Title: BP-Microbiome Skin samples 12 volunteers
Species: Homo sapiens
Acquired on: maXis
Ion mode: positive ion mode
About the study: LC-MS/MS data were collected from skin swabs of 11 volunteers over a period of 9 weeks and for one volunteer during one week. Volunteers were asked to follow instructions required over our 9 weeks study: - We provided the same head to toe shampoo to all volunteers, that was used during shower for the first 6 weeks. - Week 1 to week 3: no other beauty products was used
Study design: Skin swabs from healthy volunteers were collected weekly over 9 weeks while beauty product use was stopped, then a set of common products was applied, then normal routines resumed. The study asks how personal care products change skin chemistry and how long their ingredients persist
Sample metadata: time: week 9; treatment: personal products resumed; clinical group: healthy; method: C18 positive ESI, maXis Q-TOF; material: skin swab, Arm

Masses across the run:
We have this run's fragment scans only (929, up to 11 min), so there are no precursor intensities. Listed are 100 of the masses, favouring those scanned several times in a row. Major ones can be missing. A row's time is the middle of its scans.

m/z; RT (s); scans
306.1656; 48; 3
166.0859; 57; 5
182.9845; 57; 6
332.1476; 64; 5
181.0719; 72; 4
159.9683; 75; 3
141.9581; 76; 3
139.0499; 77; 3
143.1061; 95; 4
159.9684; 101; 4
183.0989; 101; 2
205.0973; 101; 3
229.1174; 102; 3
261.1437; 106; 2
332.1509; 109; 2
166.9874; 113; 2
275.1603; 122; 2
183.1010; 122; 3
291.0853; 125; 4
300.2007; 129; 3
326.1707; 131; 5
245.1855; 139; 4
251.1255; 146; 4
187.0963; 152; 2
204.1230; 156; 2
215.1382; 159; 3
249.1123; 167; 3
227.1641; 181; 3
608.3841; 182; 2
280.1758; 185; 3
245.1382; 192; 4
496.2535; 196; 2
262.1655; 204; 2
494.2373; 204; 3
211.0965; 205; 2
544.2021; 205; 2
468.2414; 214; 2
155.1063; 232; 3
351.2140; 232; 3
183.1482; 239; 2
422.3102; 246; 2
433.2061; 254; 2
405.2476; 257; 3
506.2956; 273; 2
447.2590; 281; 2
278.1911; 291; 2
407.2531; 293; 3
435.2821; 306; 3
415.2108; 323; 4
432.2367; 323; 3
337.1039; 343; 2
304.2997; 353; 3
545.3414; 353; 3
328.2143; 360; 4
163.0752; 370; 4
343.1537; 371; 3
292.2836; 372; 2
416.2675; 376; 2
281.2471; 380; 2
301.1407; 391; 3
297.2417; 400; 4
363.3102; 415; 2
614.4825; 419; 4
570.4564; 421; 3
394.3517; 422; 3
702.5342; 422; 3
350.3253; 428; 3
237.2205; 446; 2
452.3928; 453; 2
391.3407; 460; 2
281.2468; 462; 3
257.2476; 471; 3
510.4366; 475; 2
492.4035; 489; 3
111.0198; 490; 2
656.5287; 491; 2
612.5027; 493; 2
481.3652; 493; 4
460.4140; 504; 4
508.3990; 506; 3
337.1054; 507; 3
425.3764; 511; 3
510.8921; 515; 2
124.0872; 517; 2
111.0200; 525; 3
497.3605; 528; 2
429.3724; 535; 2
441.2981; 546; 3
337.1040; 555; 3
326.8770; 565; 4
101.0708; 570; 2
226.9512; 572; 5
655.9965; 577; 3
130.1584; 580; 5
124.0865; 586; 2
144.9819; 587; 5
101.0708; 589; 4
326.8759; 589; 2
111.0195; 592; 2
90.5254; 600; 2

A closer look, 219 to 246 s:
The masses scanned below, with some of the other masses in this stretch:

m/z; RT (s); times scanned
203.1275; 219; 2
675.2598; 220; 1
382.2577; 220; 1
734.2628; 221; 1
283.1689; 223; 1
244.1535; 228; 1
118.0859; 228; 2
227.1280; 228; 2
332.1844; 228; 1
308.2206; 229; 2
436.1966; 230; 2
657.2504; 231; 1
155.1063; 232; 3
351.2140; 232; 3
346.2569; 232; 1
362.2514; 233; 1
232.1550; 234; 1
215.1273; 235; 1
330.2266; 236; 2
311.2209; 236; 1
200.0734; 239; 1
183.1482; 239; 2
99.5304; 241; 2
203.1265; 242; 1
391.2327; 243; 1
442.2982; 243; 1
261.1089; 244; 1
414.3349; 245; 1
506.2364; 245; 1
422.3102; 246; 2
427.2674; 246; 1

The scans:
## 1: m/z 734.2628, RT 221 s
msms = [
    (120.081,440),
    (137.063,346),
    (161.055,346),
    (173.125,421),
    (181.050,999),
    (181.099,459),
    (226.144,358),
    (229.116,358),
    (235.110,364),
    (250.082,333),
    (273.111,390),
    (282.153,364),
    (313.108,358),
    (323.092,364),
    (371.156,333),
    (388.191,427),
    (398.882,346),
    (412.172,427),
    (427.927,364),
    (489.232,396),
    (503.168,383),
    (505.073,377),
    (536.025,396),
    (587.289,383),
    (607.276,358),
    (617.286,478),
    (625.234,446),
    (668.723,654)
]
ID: Best ion formula, uncertain: C35H44NO16+. This scan alone may not settle the call.
Annotated peaks:
- 587.289 C32H43O10+ loss of C3HNO6
- 536.025 C21H14NO16+ loss of C14H30
- 489.232 C23H37O11+
- 388.191 C25H26NO3+
- 371.156 C14H27O11+
- 323.092 C19H15O5+
- 313.108 C18H17O5+
- 282.153 C11H24NO7+
- 273.111 C16H17O4+
- 235.110 C17H15O+
- 226.144 C12H20NO3+
- 181.050 C9H9O4+

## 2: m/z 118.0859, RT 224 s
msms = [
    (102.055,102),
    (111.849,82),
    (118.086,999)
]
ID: The ion is C5H12NO2+. This scan alone may not settle the call.
Annotated peaks:
- 118.086 C5H12NO2+ (precursor)
- 102.055 C4H8NO2+ loss of CH4

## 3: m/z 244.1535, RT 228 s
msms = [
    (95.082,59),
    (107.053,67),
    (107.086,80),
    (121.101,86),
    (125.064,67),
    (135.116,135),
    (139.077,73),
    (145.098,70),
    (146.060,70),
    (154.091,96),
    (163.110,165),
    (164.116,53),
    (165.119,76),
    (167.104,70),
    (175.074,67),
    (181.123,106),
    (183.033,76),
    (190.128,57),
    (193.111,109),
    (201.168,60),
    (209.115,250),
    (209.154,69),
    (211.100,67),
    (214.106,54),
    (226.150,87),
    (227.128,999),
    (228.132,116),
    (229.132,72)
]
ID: Best ion formula, uncertain: C12H22NO4+.
Annotated peaks:
- 227.128 C12H19O4+ loss of NH3
- 214.106 C10H16NO4+ loss of C2H6
- 181.123 C11H17O2+ loss of CH5NO2
- 163.110 C11H15O+
- 146.060 C9H8NO+
- 135.116 C10H15+ loss of C2H7NO4
- 121.101 C9H13+ loss of C3H9NO4
- 107.086 C8H11+ loss of C4H11NO4

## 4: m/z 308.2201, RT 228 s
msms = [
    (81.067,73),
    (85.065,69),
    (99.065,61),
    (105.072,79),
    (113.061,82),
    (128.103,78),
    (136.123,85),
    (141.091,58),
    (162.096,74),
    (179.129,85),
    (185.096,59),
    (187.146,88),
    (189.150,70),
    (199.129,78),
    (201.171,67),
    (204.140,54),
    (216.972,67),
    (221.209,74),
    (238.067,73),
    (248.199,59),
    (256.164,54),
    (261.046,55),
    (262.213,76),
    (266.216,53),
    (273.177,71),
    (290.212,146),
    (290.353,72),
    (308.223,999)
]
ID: Best ion formula, uncertain: C18H30NO3+. This scan alone may not settle the call.

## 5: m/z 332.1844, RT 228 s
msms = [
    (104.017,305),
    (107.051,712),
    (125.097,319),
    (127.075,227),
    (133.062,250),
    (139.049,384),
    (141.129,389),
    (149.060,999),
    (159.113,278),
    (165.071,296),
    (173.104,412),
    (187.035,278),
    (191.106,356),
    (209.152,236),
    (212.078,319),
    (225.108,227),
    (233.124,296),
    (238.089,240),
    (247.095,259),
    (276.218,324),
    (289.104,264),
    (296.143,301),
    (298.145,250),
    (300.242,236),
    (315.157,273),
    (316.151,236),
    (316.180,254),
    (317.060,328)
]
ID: Best ion formula, uncertain: C19H26NO4+. This scan alone may not settle the call. Some main peaks are unassigned, so the spectrum may be mixed.

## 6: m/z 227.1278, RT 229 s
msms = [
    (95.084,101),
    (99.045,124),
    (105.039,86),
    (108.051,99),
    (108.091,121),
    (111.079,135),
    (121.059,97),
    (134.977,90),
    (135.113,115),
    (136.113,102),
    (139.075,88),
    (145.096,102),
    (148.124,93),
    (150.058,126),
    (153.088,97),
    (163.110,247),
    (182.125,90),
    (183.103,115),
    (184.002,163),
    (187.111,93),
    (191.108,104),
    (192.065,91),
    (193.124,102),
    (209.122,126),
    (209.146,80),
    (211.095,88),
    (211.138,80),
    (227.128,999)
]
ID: Best ion formula, uncertain: C12H19O4+.

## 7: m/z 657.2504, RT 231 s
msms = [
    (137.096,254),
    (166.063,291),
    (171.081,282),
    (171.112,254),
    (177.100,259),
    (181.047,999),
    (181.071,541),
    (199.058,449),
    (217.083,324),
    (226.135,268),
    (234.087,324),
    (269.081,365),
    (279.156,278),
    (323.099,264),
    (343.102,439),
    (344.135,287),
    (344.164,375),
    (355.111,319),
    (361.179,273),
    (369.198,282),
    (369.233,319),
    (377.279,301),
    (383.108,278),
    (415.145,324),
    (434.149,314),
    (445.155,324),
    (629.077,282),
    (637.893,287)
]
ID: Best ion formula, uncertain: C34H41O13+. Another ion of the same compound would help confirm this.

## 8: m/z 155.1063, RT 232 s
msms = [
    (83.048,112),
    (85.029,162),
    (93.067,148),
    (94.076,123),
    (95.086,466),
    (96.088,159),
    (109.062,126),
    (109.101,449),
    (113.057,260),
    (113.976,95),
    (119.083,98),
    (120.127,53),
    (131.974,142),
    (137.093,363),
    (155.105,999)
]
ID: The ion is C9H15O2+. This scan alone may not settle the call.

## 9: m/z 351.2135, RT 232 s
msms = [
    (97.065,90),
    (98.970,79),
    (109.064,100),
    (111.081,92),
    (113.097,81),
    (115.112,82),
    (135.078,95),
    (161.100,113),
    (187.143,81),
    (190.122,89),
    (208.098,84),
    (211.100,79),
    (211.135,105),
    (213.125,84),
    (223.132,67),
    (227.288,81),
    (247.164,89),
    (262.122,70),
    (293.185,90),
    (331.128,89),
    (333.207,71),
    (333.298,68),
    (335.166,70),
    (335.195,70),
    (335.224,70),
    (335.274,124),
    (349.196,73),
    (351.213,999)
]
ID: Best ion formula, uncertain: C20H31O5+. This scan alone may not settle the call.

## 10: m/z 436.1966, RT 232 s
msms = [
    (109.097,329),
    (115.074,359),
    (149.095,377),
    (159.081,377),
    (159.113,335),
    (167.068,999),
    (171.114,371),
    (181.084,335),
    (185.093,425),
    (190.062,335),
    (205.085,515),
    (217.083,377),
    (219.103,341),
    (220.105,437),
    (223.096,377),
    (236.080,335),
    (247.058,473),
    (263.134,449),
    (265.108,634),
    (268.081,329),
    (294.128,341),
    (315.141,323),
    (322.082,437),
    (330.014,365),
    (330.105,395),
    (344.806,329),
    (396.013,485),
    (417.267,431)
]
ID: Best ion formula, uncertain: C22H30NO8+.

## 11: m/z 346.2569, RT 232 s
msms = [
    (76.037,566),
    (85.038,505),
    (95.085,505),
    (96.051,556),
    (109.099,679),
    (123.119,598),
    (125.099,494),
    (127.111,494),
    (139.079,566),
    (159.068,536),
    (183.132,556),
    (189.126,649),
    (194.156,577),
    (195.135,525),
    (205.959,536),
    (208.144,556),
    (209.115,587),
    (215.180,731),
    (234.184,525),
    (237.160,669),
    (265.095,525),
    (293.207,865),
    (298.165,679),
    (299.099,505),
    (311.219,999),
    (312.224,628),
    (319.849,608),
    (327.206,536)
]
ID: Best ion formula, uncertain: C18H36NO5+. This scan alone may not settle the call. Some main peaks are unassigned, so the spectrum may be mixed.

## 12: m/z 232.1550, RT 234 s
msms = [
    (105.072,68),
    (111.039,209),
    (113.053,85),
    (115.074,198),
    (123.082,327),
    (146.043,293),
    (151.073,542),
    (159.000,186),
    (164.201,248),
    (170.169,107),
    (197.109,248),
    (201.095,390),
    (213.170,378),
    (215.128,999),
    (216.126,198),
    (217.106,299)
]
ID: Best ion formula, uncertain: C11H22NO4+. Some main peaks are unassigned, so the spectrum may be mixed.

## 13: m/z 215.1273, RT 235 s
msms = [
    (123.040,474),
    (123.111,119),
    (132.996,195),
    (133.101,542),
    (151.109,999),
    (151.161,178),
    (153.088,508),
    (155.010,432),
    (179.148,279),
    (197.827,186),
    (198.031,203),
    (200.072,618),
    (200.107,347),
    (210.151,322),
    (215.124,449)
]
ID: Best ion formula, uncertain: C11H19O4+. This scan alone may not settle the call. Some main peaks are unassigned, so the spectrum may be mixed.

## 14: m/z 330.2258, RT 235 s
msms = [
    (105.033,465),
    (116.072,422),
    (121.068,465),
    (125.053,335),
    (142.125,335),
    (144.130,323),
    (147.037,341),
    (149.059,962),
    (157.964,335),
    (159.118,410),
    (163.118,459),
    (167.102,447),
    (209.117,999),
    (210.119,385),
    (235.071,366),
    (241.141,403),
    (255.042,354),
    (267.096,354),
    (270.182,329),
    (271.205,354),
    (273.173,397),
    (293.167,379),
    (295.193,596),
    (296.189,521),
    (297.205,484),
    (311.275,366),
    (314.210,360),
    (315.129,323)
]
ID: Best ion formula, uncertain: C17H32NO5+. This scan alone may not settle the call. Some main peaks are unassigned, so the spectrum may be mixed.

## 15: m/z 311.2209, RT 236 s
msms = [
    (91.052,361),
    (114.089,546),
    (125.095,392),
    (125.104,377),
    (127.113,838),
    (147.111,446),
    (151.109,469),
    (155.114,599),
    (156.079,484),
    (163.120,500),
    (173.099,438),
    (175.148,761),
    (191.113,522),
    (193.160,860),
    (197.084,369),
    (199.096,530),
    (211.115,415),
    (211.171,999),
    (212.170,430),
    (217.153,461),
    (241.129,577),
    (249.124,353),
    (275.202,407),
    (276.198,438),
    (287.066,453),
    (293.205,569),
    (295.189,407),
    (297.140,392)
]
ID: Best ion formula, uncertain: C18H31O4+. Some main peaks are unassigned, so the spectrum may be mixed.

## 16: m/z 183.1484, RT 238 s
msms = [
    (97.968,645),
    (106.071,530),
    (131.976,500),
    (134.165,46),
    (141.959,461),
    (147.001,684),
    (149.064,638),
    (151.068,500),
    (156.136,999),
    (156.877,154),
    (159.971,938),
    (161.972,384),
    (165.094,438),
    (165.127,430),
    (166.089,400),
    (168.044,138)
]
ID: The ion is C10H19N2O+. This scan alone may not settle the call. Some main peaks are unassigned, so the spectrum may be mixed.

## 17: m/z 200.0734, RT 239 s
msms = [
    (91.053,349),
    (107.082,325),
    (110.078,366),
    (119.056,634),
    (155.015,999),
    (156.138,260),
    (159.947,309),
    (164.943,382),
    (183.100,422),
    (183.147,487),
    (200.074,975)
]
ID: Best ion formula, uncertain: C9H14NO2S+. Some main peaks are unassigned, so the spectrum may be mixed.

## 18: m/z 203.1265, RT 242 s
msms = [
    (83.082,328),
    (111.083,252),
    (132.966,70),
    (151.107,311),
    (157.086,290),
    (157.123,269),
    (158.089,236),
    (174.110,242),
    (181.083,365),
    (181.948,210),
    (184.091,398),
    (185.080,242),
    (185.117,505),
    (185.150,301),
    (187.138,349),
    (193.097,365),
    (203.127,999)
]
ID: The ion is C10H19O4+. This scan alone may not settle the call. Some main peaks are unassigned, so the spectrum may be mixed.

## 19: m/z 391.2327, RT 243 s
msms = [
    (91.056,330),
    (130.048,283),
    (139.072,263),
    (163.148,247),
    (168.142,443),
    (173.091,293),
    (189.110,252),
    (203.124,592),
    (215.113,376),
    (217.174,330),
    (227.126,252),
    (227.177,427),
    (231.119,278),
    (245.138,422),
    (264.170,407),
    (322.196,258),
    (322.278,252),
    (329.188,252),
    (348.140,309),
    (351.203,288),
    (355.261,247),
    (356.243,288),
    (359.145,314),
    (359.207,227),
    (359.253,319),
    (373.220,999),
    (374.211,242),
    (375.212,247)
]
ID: Best ion formula, uncertain: C20H33F2O5+. This scan alone may not settle the call. Some main peaks are unassigned, so the spectrum may be mixed.

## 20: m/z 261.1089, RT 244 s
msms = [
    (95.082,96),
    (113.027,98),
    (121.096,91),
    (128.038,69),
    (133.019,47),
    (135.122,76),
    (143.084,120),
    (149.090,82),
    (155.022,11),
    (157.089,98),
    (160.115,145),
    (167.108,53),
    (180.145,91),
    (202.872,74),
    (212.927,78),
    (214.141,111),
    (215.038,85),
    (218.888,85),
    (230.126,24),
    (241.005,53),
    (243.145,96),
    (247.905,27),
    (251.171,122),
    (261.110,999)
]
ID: Best ion formula, uncertain: C13H18NaO4+. This scan alone may not settle the call.

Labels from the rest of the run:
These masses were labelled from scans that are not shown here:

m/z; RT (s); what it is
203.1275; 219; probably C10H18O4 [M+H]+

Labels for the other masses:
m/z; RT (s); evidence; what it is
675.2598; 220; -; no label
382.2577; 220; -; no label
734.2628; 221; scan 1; tentatively C35H44NO16+
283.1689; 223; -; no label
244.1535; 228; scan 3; tentatively C12H22NO4+
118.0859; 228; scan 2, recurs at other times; probably C5H12NO2+ (perhaps background, or a peak's tail)
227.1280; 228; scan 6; tentatively C12H19O4+
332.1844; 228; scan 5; tentatively C19H26NO4+ (the spectrum may be mixed)
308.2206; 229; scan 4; tentatively C18H30NO3+
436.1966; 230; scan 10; tentatively C22H30NO8+
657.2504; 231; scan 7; tentatively C34H41O13+
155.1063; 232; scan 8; probably C9H15O2+
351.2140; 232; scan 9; tentatively C20H31O5+
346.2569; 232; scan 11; tentatively C18H36NO5+ (the spectrum may be mixed)
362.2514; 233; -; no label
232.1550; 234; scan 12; tentatively C11H22NO4+ (the spectrum may be mixed)
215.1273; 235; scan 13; tentatively C11H19O4+ (the spectrum may be mixed)
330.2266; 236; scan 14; tentatively C17H32NO5+ (the spectrum may be mixed)
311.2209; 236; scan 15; tentatively C18H31O4+ (the spectrum may be mixed)
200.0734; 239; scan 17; tentatively C9H14NO2S+ (the spectrum may be mixed)
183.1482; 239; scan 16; probably C10H19N2O+ (the spectrum may be mixed)
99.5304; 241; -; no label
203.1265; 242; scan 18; probably C10H19O4+ (the spectrum may be mixed)
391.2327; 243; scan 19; tentatively C20H33F2O5+ (the spectrum may be mixed)
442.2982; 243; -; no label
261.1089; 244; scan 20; tentatively C13H18NaO4+
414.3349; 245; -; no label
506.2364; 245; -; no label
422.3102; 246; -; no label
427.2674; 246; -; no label